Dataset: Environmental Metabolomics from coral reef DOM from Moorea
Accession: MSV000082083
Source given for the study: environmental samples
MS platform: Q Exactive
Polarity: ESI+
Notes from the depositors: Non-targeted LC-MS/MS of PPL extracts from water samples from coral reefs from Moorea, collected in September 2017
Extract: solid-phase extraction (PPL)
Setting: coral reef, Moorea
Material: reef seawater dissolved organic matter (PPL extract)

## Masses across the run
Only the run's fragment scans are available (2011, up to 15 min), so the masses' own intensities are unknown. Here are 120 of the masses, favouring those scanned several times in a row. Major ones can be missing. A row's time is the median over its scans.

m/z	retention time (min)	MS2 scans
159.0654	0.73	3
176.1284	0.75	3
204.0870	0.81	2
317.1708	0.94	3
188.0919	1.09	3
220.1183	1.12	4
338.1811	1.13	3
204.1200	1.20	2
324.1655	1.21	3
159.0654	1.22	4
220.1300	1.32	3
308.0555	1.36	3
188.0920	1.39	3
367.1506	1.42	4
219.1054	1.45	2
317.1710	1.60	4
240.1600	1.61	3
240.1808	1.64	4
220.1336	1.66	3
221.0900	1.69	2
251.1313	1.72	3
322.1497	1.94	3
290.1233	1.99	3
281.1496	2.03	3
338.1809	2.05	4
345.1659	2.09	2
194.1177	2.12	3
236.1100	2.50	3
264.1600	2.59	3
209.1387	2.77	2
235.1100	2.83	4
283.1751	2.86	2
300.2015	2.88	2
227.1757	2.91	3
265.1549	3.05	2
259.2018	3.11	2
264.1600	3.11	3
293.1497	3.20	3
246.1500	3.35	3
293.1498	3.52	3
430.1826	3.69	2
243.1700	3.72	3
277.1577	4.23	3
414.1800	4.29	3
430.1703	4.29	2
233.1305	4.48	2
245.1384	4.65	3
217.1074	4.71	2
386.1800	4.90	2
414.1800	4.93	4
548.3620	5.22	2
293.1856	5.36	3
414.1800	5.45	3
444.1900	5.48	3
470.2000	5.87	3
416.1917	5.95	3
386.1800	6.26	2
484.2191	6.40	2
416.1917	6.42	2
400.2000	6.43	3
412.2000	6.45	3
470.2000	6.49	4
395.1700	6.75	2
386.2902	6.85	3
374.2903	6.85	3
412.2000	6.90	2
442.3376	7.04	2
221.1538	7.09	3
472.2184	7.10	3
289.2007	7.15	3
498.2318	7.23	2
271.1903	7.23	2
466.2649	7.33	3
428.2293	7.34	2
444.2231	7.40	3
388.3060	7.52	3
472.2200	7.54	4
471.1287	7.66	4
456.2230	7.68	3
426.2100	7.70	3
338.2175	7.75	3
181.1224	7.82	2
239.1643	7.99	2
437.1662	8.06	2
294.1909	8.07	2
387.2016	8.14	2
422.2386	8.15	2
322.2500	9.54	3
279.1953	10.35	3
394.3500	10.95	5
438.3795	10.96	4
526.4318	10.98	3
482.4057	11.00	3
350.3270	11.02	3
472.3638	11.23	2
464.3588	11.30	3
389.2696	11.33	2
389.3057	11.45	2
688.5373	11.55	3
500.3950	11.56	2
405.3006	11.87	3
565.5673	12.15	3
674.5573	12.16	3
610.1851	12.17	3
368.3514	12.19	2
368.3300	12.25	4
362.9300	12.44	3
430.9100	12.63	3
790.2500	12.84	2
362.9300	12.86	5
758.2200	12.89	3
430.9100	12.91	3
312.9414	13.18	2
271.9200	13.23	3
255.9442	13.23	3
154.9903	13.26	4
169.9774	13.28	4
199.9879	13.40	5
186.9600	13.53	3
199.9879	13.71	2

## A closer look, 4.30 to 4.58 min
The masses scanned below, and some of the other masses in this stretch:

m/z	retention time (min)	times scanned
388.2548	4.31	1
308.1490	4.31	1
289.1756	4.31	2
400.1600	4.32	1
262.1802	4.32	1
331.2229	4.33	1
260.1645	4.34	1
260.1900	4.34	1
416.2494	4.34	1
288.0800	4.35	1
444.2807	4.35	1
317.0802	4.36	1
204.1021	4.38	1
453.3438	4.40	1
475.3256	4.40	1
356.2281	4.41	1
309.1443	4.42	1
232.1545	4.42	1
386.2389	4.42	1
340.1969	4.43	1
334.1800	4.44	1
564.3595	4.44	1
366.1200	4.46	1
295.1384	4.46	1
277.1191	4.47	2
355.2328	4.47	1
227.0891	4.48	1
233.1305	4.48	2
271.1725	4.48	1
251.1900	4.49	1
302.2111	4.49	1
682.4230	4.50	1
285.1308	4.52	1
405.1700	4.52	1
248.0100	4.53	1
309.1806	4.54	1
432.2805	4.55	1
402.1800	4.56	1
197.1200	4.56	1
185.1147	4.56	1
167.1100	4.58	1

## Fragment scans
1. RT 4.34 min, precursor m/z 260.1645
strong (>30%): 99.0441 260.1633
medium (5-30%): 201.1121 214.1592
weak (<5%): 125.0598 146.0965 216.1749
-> Composition C16H22NO2+; not identified further.
Assigned peaks: m/z 99.0441 C5H7O2+ (loss of C11H15N) | m/z 146.0965 C10H12N+ (loss of C6H10O2) | m/z 214.1592 C15H20N+ (loss of CH2O2) | m/z 216.1749 C15H22N+ (loss of CO2) | m/z 260.1633 C16H22NO2+ (precursor)

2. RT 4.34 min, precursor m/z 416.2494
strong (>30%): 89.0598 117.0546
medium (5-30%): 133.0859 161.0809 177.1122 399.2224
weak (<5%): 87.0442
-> [M+NH4]+ of C17H34O10; a weak lead is COC(=O)COCCOCCOCCOCCOCCOCCOCCO or something close to it.
Assigned peaks: m/z 89.0598 C4H9O2+ | m/z 117.0546 C5H9O3+ | m/z 133.0859 C6H13O3+ | m/z 161.0809 C7H13O4+ | m/z 177.1122 C8H17O4+ | m/z 399.2224 C17H35O10+ (loss of NH3)
Structure candidates for C17H34O10 [M+NH4]+, most likely first: COC(=O)COCCOCCOCCOCCOCCOCCOCCO 38% | something else 62%

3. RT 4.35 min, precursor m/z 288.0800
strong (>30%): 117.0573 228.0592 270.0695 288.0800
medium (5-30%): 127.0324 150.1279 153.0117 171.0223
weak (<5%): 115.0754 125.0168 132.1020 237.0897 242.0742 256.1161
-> C14H14N3O2S+; most likely C14H13N3O2S as [M+H]+. No structure assigned.
Assigned peaks: m/z 117.0573 C8H7N+• | m/z 125.0168 C5H5N2S+ (loss of C9H9NO2) | m/z 127.0324 C5H7N2S+ (loss of C9H7NO2) | m/z 153.0117 C6H5N2OS+ (loss of C8H9NO) | m/z 171.0223 C6H7N2O2S+ (loss of C8H7N) | m/z 228.0592 C12H10N3S+ (loss of C2H4O2) | m/z 270.0695 C14H12N3OS+ (loss of H2O) | m/z 288.0800 C14H14N3O2S+ (precursor)

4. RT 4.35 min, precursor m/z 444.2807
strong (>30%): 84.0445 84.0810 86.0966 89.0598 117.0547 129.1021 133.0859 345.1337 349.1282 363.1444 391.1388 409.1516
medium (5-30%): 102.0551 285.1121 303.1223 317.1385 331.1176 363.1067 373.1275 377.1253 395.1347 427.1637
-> Best ion formula, uncertain: C19H42NO10+. Much of the strong signal is not assigned to this ion.

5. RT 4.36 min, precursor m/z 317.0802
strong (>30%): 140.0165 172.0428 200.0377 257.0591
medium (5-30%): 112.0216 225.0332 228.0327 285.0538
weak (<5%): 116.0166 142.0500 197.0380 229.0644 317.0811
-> C12H17N2O6S+; most likely C12H16N2O6S as [M+H]+. No structure assigned. Likely class: Carboxylic acids and derivatives.
Assigned peaks: m/z 112.0216 C5H6NS+ | m/z 140.0165 C6H6NOS+ (loss of C6H11NO5) | m/z 172.0428 C7H10NO2S+ (loss of C5H7NO4) | m/z 197.0380 C8H9N2O2S+ (loss of C4H8O4) | m/z 200.0377 C8H10NO3S+ (loss of C4H7NO3) | m/z 225.0332 C9H9N2O3S+ (loss of C3H8O3) | m/z 228.0327 C9H10NO4S+ (loss of C3H7NO2) | m/z 257.0591 C10H13N2O4S+ (loss of C2H4O2) | m/z 285.0538 C11H13N2O5S+ (loss of CH4O) | m/z 317.0811 C12H17N2O6S+ (precursor)
Structure candidates for C12H16N2O6S [M+H]+, most likely first: COC(=O)CNC(=O)C1CSC2(C(=O)OC)CCC(=O)N12 (in silico) 11% | something else 89%

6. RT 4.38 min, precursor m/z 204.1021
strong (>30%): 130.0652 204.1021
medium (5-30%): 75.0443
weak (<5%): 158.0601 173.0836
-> Composition C12H14NO2+; not identified further.
Assigned peaks: m/z 75.0443 C3H7O2+ (loss of C9H7N) | m/z 130.0652 C9H8N+ (loss of C3H6O2) | m/z 204.1021 C12H14NO2+ (precursor)

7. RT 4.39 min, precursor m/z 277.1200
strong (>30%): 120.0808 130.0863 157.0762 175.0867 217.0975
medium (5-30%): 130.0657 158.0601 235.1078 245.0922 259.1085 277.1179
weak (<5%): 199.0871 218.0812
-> Small ions: 157.0762 C10H9N2+, 130.0863 C6H12NO2+, 130.0657 C9H8N+, 120.0808 C8H10N+. Often a marker: 120.0808 (phenylalanine immonium); isomers are possible.

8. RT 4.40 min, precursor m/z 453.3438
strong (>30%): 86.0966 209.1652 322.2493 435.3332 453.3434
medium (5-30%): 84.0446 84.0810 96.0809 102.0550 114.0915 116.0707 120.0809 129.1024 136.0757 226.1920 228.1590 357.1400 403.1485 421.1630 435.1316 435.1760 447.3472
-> Best ion formula, uncertain: C24H45N4O4+. A better scan would help confirm this.
Assigned peaks: m/z 84.0446 C4H6NO+ | m/z 84.0810 C5H10N+ | m/z 86.0966 C5H12N+ | m/z 96.0809 C6H10N+ | m/z 102.0550 C4H8NO2+ | m/z 114.0915 C6H12NO+ | m/z 116.0707 C5H10NO2+ | m/z 120.0809 C8H10N+ | m/z 129.1024 C6H13N2O+ | m/z 136.0757 C8H10NO+ | m/z 209.1652 C12H21N2O+ | m/z 226.1920 C12H24N3O+ | m/z 228.1590 C12H22NO3+ | m/z 322.2493 C18H32N3O2+ (loss of C6H13NO2) | m/z 435.3332 C24H43N4O3+ (loss of H2O) | m/z 453.3434 C24H45N4O4+ (precursor)

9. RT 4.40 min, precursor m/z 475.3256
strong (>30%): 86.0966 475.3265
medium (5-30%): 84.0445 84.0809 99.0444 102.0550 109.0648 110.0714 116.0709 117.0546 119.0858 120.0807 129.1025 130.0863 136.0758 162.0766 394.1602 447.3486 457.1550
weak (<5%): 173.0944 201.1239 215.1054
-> Best ion formula, uncertain: C24H44N4NaO4+. This ion alone may not settle the call.
Assigned peaks: m/z 84.0445 C4H6NO+ | m/z 84.0809 C5H10N+ | m/z 86.0966 C5H12N+ | m/z 99.0444 C5H7O2+ | m/z 102.0550 C4H8NO2+ | m/z 109.0648 C7H9O+ | m/z 110.0714 C5H8N3+ | m/z 116.0709 C5H10NO2+ | m/z 117.0546 C5H9O3+ | m/z 119.0858 C9H11+ | m/z 120.0807 C8H10N+ | m/z 129.1025 C6H13N2O+ | m/z 130.0863 C6H12NO2+ | m/z 136.0758 C8H10NO+ | m/z 162.0766 C6H12NO4+ | m/z 173.0944 C10H14NaO+ | m/z 201.1239 C9H17N2O3+ | m/z 475.3265 C24H44N4NaO4+ (precursor)

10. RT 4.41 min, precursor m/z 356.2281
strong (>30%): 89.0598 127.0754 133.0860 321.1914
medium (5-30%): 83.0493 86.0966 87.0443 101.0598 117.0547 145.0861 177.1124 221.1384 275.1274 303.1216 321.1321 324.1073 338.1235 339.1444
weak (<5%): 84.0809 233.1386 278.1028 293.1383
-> C15H34NO8+; most likely C15H30O8 as [M+NH4]+. No structure assigned.
Assigned peaks: m/z 83.0493 C5H7O+ | m/z 87.0443 C4H7O2+ | m/z 89.0598 C4H9O2+ | m/z 101.0598 C5H9O2+ | m/z 117.0547 C5H9O3+ | m/z 127.0754 C7H11O2+ | m/z 133.0860 C6H13O3+ | m/z 145.0861 C7H13O3+ | m/z 177.1124 C8H17O4+ (loss of C7H17NO4) | m/z 221.1384 C10H21O5+ (loss of C5H13NO3) | m/z 321.1914 C15H29O7+ (loss of H2O + NH3)

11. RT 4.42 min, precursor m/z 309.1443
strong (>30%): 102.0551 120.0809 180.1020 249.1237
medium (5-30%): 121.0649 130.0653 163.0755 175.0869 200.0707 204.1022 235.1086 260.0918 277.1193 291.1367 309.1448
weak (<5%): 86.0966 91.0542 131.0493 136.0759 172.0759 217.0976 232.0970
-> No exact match. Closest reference: 3-amino-4-((1-methoxy-1-oxo-3-phenylpropan-2-yl)amino)-2-oxobutanoic acid, COC(=O)C(Cc1ccccc1)NCC(N)C(=O)C(=O)O ([M+H]+ 295.1288), shifted by +14.0157 (+CH2). Likely C15H20N2O5, observed as [M+H]+. Reads as one more CH2 (methylated form or homolog).
Assigned peaks: m/z 91.0542 C7H7+ | m/z 102.0551 C4H8NO2+ | m/z 120.0809 C8H10N+ (loss of C7H11NO5) | m/z 121.0649 C8H9O+ (loss of C7H12N2O4) | m/z 130.0653 C9H8N+ (loss of C6H13NO5) | m/z 131.0493 C9H7O+ (loss of C6H14N2O4) | m/z 163.0755 C10H11O2+ (loss of C5H10N2O3) | m/z 172.0759 C11H10NO+ (loss of C4H11NO4) | m/z 175.0869 C10H11N2O+ (loss of C5H10O4) | m/z 180.1020 C10H14NO2+ (loss of C5H7NO3) | m/z 200.0707 C12H10NO2+ | m/z 204.1022 C12H14NO2+ (loss of C3H7NO3) | m/z 217.0976 C12H13N2O2+ (loss of C3H8O3) | m/z 232.0970 C13H14NO3+ (loss of C2H7NO2) | m/z 235.1086 C12H15N2O3+ (loss of C3H6O2) | m/z 249.1237 C13H17N2O3+ (loss of C2H4O2) | m/z 260.0918 C14H14NO4+ | m/z 277.1193 C14H17N2O4+ (loss of CH4O) | m/z 309.1448 C15H21N2O5+ (precursor)

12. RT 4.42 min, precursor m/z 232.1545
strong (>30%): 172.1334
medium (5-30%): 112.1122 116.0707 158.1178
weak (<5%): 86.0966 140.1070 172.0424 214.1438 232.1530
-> Composition C11H22NO4+; not identified further. Likely class: Carboxylic acids and derivatives.
Assigned peaks: m/z 86.0966 C5H12N+ (loss of C6H10O4) | m/z 112.1122 C7H14N+ (loss of C4H8O4) | m/z 116.0707 C5H10NO2+ (loss of C6H12O2) | m/z 158.1178 C8H16NO2+ (loss of C3H6O2) | m/z 172.1334 C9H18NO2+ (loss of C2H4O2) | m/z 232.1530 C11H22NO4+ (precursor)

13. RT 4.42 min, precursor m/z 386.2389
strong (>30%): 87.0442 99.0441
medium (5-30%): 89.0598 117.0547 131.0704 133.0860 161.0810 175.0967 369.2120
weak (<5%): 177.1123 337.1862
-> C16H36NO9+; most likely C16H32O9 as [M+NH4]+. No structure assigned.
Assigned peaks: m/z 87.0442 C4H7O2+ | m/z 89.0598 C4H9O2+ | m/z 99.0441 C5H7O2+ | m/z 117.0547 C5H9O3+ | m/z 131.0704 C6H11O3+ | m/z 133.0860 C6H13O3+ | m/z 161.0810 C7H13O4+ | m/z 175.0967 C8H15O4+ | m/z 177.1123 C8H17O4+ | m/z 369.2120 C16H33O9+ (loss of NH3)
Structure candidates for C16H32O9 [M+NH4]+, most likely first: COC(=O)CCOCCOCCOCCOCCOCCOCCO 27% | something else 73%

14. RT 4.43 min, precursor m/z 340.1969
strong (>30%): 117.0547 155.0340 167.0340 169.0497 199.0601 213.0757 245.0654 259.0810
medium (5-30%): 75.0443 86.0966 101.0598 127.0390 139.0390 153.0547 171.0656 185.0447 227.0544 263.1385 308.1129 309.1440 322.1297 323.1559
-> Best ion formula, uncertain: C14H30NO8+. A better scan would help confirm this.

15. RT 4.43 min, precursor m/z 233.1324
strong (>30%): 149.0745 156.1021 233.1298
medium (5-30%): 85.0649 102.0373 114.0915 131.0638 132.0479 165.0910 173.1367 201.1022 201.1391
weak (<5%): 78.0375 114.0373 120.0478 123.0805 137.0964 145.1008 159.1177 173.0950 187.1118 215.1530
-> C10H21N2O2S+; most likely C10H20N2O2S as [M+H]+. No structure assigned. Likely class: Carboxylic acids and derivatives.
Assigned peaks: m/z 78.0375 C2H8NS+ (loss of C8H13NO2) | m/z 85.0649 C5H9O+ (loss of C5H12N2OS) | m/z 102.0373 C4H8NS+ (loss of C6H13NO2) | m/z 114.0373 C5H8NS+ (loss of C5H13NO2) | m/z 114.0915 C6H12NO+ (loss of C4H9NOS) | m/z 131.0638 C5H11N2S+ (loss of C5H10O2) | m/z 132.0479 C5H10NOS+ (loss of C5H11NO) | m/z 137.0964 C9H13O+ | m/z 149.0745 C5H13N2OS+ (loss of C5H8O) | m/z 156.1021 C8H14NO2+ (loss of C2H7NS) | m/z 233.1298 C10H21N2O2S+ (precursor)
Structure candidates for C10H20N2O2S [M+H]+, most likely first: CC(C)CC(=O)NCCC(=O)NCCS (in silico) 13% | something else 87%

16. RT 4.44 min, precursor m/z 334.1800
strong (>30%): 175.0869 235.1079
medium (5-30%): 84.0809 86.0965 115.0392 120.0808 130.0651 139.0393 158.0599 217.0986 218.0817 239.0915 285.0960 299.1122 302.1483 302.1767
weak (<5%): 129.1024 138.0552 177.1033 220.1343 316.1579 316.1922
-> Small ions: 158.0599 C10H8NO+, 130.0651 C9H8N+, 120.0808 C8H10N+, 115.0392 C5H7O3+, 86.0965 C5H12N+, 84.0809 C5H10N+. Often a marker: 86.0965 (leucine or isoleucine immonium); isomers are possible.

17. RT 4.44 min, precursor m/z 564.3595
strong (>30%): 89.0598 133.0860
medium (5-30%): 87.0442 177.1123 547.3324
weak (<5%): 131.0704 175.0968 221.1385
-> dodecaethylene glycol, C24H50O13, [M+NH4]+, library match (level 2). SMILES OCCOCCOCCOCCOCCOCCOCCOCCOCCOCCOCCOCCO.
Assigned peaks: m/z 87.0442 C4H7O2+ | m/z 89.0598 C4H9O2+ (piece *CCOCCO) | m/z 131.0704 C6H11O3+ | m/z 133.0860 C6H13O3+ (piece *CCOCCOCCO) | m/z 175.0968 C8H15O4+ | m/z 177.1123 C8H17O4+ (piece *CCOCCOCCOCCO) | m/z 221.1385 C10H21O5+ (piece *CCOCCOCCOCCOCCO) | m/z 547.3324 C24H51O13+ (loss of NH3)

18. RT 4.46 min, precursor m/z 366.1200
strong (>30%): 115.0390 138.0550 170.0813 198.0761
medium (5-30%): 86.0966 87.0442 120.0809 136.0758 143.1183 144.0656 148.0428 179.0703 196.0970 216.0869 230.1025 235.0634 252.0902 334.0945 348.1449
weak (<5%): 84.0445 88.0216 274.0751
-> Small ions: 170.0813 C8H12NO3+, 144.0656 C6H10NO3+, 143.1183 C7H15N2O+, 138.0550 C7H8NO2+, 136.0758 C8H10NO+, 120.0809 C8H10N+, 115.0390 C5H7O3+, 87.0442 C4H7O2+, 86.0966 C5H12N+. Tentative formulas, best first: C18H16N5O4+ 0.40.

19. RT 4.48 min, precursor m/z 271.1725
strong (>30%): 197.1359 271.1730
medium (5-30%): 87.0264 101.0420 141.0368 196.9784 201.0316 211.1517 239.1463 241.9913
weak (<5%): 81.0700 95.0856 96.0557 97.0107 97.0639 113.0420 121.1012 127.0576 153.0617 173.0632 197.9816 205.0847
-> Precursor loses CH4O to 239.1463, C2H4O2 to 211.1517. Small ions: 121.1012 C9H13+.

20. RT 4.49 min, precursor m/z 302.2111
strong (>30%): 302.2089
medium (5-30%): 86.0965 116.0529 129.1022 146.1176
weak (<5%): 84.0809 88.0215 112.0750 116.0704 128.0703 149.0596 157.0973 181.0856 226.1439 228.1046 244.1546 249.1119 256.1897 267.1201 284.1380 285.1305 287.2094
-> Small ions: 146.1176 C7H16NO2+, 128.0703 C6H10NO2+, 116.0704 C5H10NO2+, 86.0965 C5H12N+, 84.0809 C5H10N+. Often a marker: 86.0965 (leucine or isoleucine immonium); isomers are possible.

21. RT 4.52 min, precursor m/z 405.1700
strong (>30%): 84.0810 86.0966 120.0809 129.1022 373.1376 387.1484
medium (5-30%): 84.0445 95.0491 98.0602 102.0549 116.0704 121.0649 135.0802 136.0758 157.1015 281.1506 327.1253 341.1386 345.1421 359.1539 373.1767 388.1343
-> Small ions: 157.1015 C12H13+, 136.0758 C8H10NO+, 135.0802 C9H11O+, 129.1022 C6H13N2O+, 121.0649 C8H9O+, 120.0809 C8H10N+, 116.0704 C5H10NO2+, 102.0549 C4H8NO2+, 98.0602 C5H8NO+, 95.0491 C6H7O+, 86.0966 C5H12N+, 84.0810 C5H10N+, 84.0445 C4H6NO+. Often a marker: 136.0758 (tyrosine immonium), 120.0809 (phenylalanine immonium), 86.0966 (leucine or isoleucine immonium); isomers are possible.

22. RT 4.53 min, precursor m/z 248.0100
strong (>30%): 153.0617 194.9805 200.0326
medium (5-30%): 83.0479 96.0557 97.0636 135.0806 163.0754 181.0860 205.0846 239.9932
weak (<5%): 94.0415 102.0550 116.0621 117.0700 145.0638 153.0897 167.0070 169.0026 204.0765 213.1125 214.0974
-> Small ions: 96.0557 C4H6N3+.

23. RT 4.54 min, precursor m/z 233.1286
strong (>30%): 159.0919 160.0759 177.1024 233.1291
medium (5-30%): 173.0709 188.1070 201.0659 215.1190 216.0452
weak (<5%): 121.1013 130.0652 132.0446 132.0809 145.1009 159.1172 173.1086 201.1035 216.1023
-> C13H17N2O2+; most likely C13H16N2O2 as [M+H]+. No structure assigned. Likely class: Indoles and derivatives.
Assigned peaks: m/z 132.0809 C9H10N+ (loss of C4H7NO2) | m/z 159.0919 C10H11N2+ (loss of C3H6O2) | m/z 160.0759 C10H10NO+ (loss of C3H7NO) | m/z 173.0709 C10H9N2O+ (loss of C3H8O) | m/z 177.1024 C10H13N2O+ (loss of C3H4O) | m/z 188.1070 C12H14NO+ (loss of CH3NO) | m/z 215.1190 C13H15N2O+ (loss of H2O) | m/z 233.1291 C13H17N2O2+ (precursor)
Structure candidates for C13H16N2O2 [M+H]+, most likely first: C3:0 Serotonin, CCC(=O)NCCc1c[nH]c2ccc(O)cc12 (in silico) 10% | something else 90%

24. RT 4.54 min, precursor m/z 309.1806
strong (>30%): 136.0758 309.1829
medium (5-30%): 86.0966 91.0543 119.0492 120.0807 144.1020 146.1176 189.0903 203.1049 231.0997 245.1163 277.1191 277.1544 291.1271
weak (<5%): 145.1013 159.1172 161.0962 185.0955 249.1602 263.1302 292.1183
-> C16H25N2O4+; most likely C16H24N2O4 as [M+H]+. No structure assigned. Likely class: Carboxylic acids and derivatives.
Assigned peaks: m/z 86.0966 C5H12N+ | m/z 91.0543 C7H7+ | m/z 119.0492 C8H7O+ (loss of C8H18N2O3) | m/z 120.0807 C8H10N+ (loss of C8H15NO4) | m/z 136.0758 C8H10NO+ (loss of C8H15NO3) | m/z 144.1020 C7H14NO2+ (loss of C9H11NO2) | m/z 145.1013 C11H13+ (loss of C5H12N2O4) | m/z 146.1176 C7H16NO2+ (loss of C9H9NO2) | m/z 159.1172 C12H15+ (loss of C4H10N2O4) | m/z 161.0962 C11H13O+ (loss of C5H12N2O3) | m/z 189.0903 C12H13O2+ (loss of C4H12N2O2) | m/z 249.1602 C14H21N2O2+ (loss of C2H4O2) | m/z 277.1544 C15H21N2O3+ (loss of CH4O) | m/z 309.1829 C16H25N2O4+ (precursor)
Structure candidates for C16H24N2O4 [M+H]+, most likely first: COC(=O)C(CC(C)C)NC(=O)C(N)Cc1ccc(O)cc1 (in silico) 21% | something else 79%

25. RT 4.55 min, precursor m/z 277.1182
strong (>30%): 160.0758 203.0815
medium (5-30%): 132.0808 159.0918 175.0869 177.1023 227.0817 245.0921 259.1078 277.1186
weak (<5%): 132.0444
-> C14H17N2O4+; most likely C14H16N2O4 as [M+H]+. No structure assigned.
Assigned peaks: m/z 132.0808 C9H10N+ (loss of C5H7NO4) | m/z 159.0918 C10H11N2+ (loss of C4H6O4) | m/z 160.0758 C10H10NO+ (loss of C4H7NO3) | m/z 175.0869 C10H11N2O+ (loss of C4H6O3) | m/z 177.1023 C10H13N2O+ (loss of C4H4O3) | m/z 203.0815 C11H11N2O2+ (loss of C3H6O2) | m/z 227.0817 C13H11N2O2+ | m/z 245.0921 C13H13N2O3+ (loss of CH4O) | m/z 259.1078 C14H15N2O3+ (loss of H2O) | m/z 277.1186 C14H17N2O4+ (precursor)
Structure candidates for C14H16N2O4 [M+H]+, most likely first: COC(=O)CC(=O)NCCc1c[nH]c2ccc(O)cc12 (in silico) 15% | Bufobutanoic Acid, O=C(O)CCC(=O)NCCc1c[nH]c2ccc(O)cc12 4% | something else 81%

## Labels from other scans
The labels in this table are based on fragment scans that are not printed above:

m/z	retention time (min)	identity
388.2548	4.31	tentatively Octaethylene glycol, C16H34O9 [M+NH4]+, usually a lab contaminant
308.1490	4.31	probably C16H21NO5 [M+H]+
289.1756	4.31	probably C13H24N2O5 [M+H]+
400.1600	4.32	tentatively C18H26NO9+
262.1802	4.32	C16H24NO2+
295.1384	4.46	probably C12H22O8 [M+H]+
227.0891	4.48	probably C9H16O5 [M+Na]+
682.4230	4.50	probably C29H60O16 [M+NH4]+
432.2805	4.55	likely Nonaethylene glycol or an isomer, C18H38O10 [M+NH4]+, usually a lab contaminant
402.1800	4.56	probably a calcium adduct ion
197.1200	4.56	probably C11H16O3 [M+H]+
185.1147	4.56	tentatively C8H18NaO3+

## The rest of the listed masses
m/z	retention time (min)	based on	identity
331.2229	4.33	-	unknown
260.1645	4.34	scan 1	C16H22NO2+
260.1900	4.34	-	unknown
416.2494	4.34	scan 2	tentatively COC(=O)COCCOCCOCCOCCOCCOCCOCCO or an isomer, C17H34O10 [M+NH4]+, usually a lab contaminant
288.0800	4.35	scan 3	probably C14H13N3O2S [M+H]+
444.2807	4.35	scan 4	tentatively C19H42NO10+ (the spectrum may be mixed), in a PEG-type series, so probably a contaminant
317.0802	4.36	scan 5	probably C12H16N2O6S [M+H]+
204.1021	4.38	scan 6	C12H14NO2+
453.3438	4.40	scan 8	tentatively C24H45N4O4+
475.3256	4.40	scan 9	tentatively C24H44N4NaO4+
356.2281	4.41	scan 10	probably C15H30O8 [M+NH4]+, in a PEG-type series, so probably a contaminant
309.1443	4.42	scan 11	probably C15H20N2O5 [M+H]+
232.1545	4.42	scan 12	C11H22NO4+
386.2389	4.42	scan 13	probably C16H32O9 [M+NH4]+, in a PEG-type series, so probably a contaminant
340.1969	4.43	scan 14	tentatively C14H30NO8+
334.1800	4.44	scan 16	unknown
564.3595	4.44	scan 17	putatively dodecaethylene glycol, C24H50O13 [M+NH4]+, usually a lab contaminant
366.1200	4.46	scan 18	unknown
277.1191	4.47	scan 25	probably C14H16N2O4 [M+H]+
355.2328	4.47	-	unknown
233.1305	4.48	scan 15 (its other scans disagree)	probably C10H20N2O2S [M+H]+
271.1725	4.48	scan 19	unknown
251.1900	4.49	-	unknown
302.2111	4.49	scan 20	unknown
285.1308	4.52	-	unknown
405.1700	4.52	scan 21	unknown
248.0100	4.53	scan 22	unknown
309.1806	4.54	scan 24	probably C16H24N2O4 [M+H]+
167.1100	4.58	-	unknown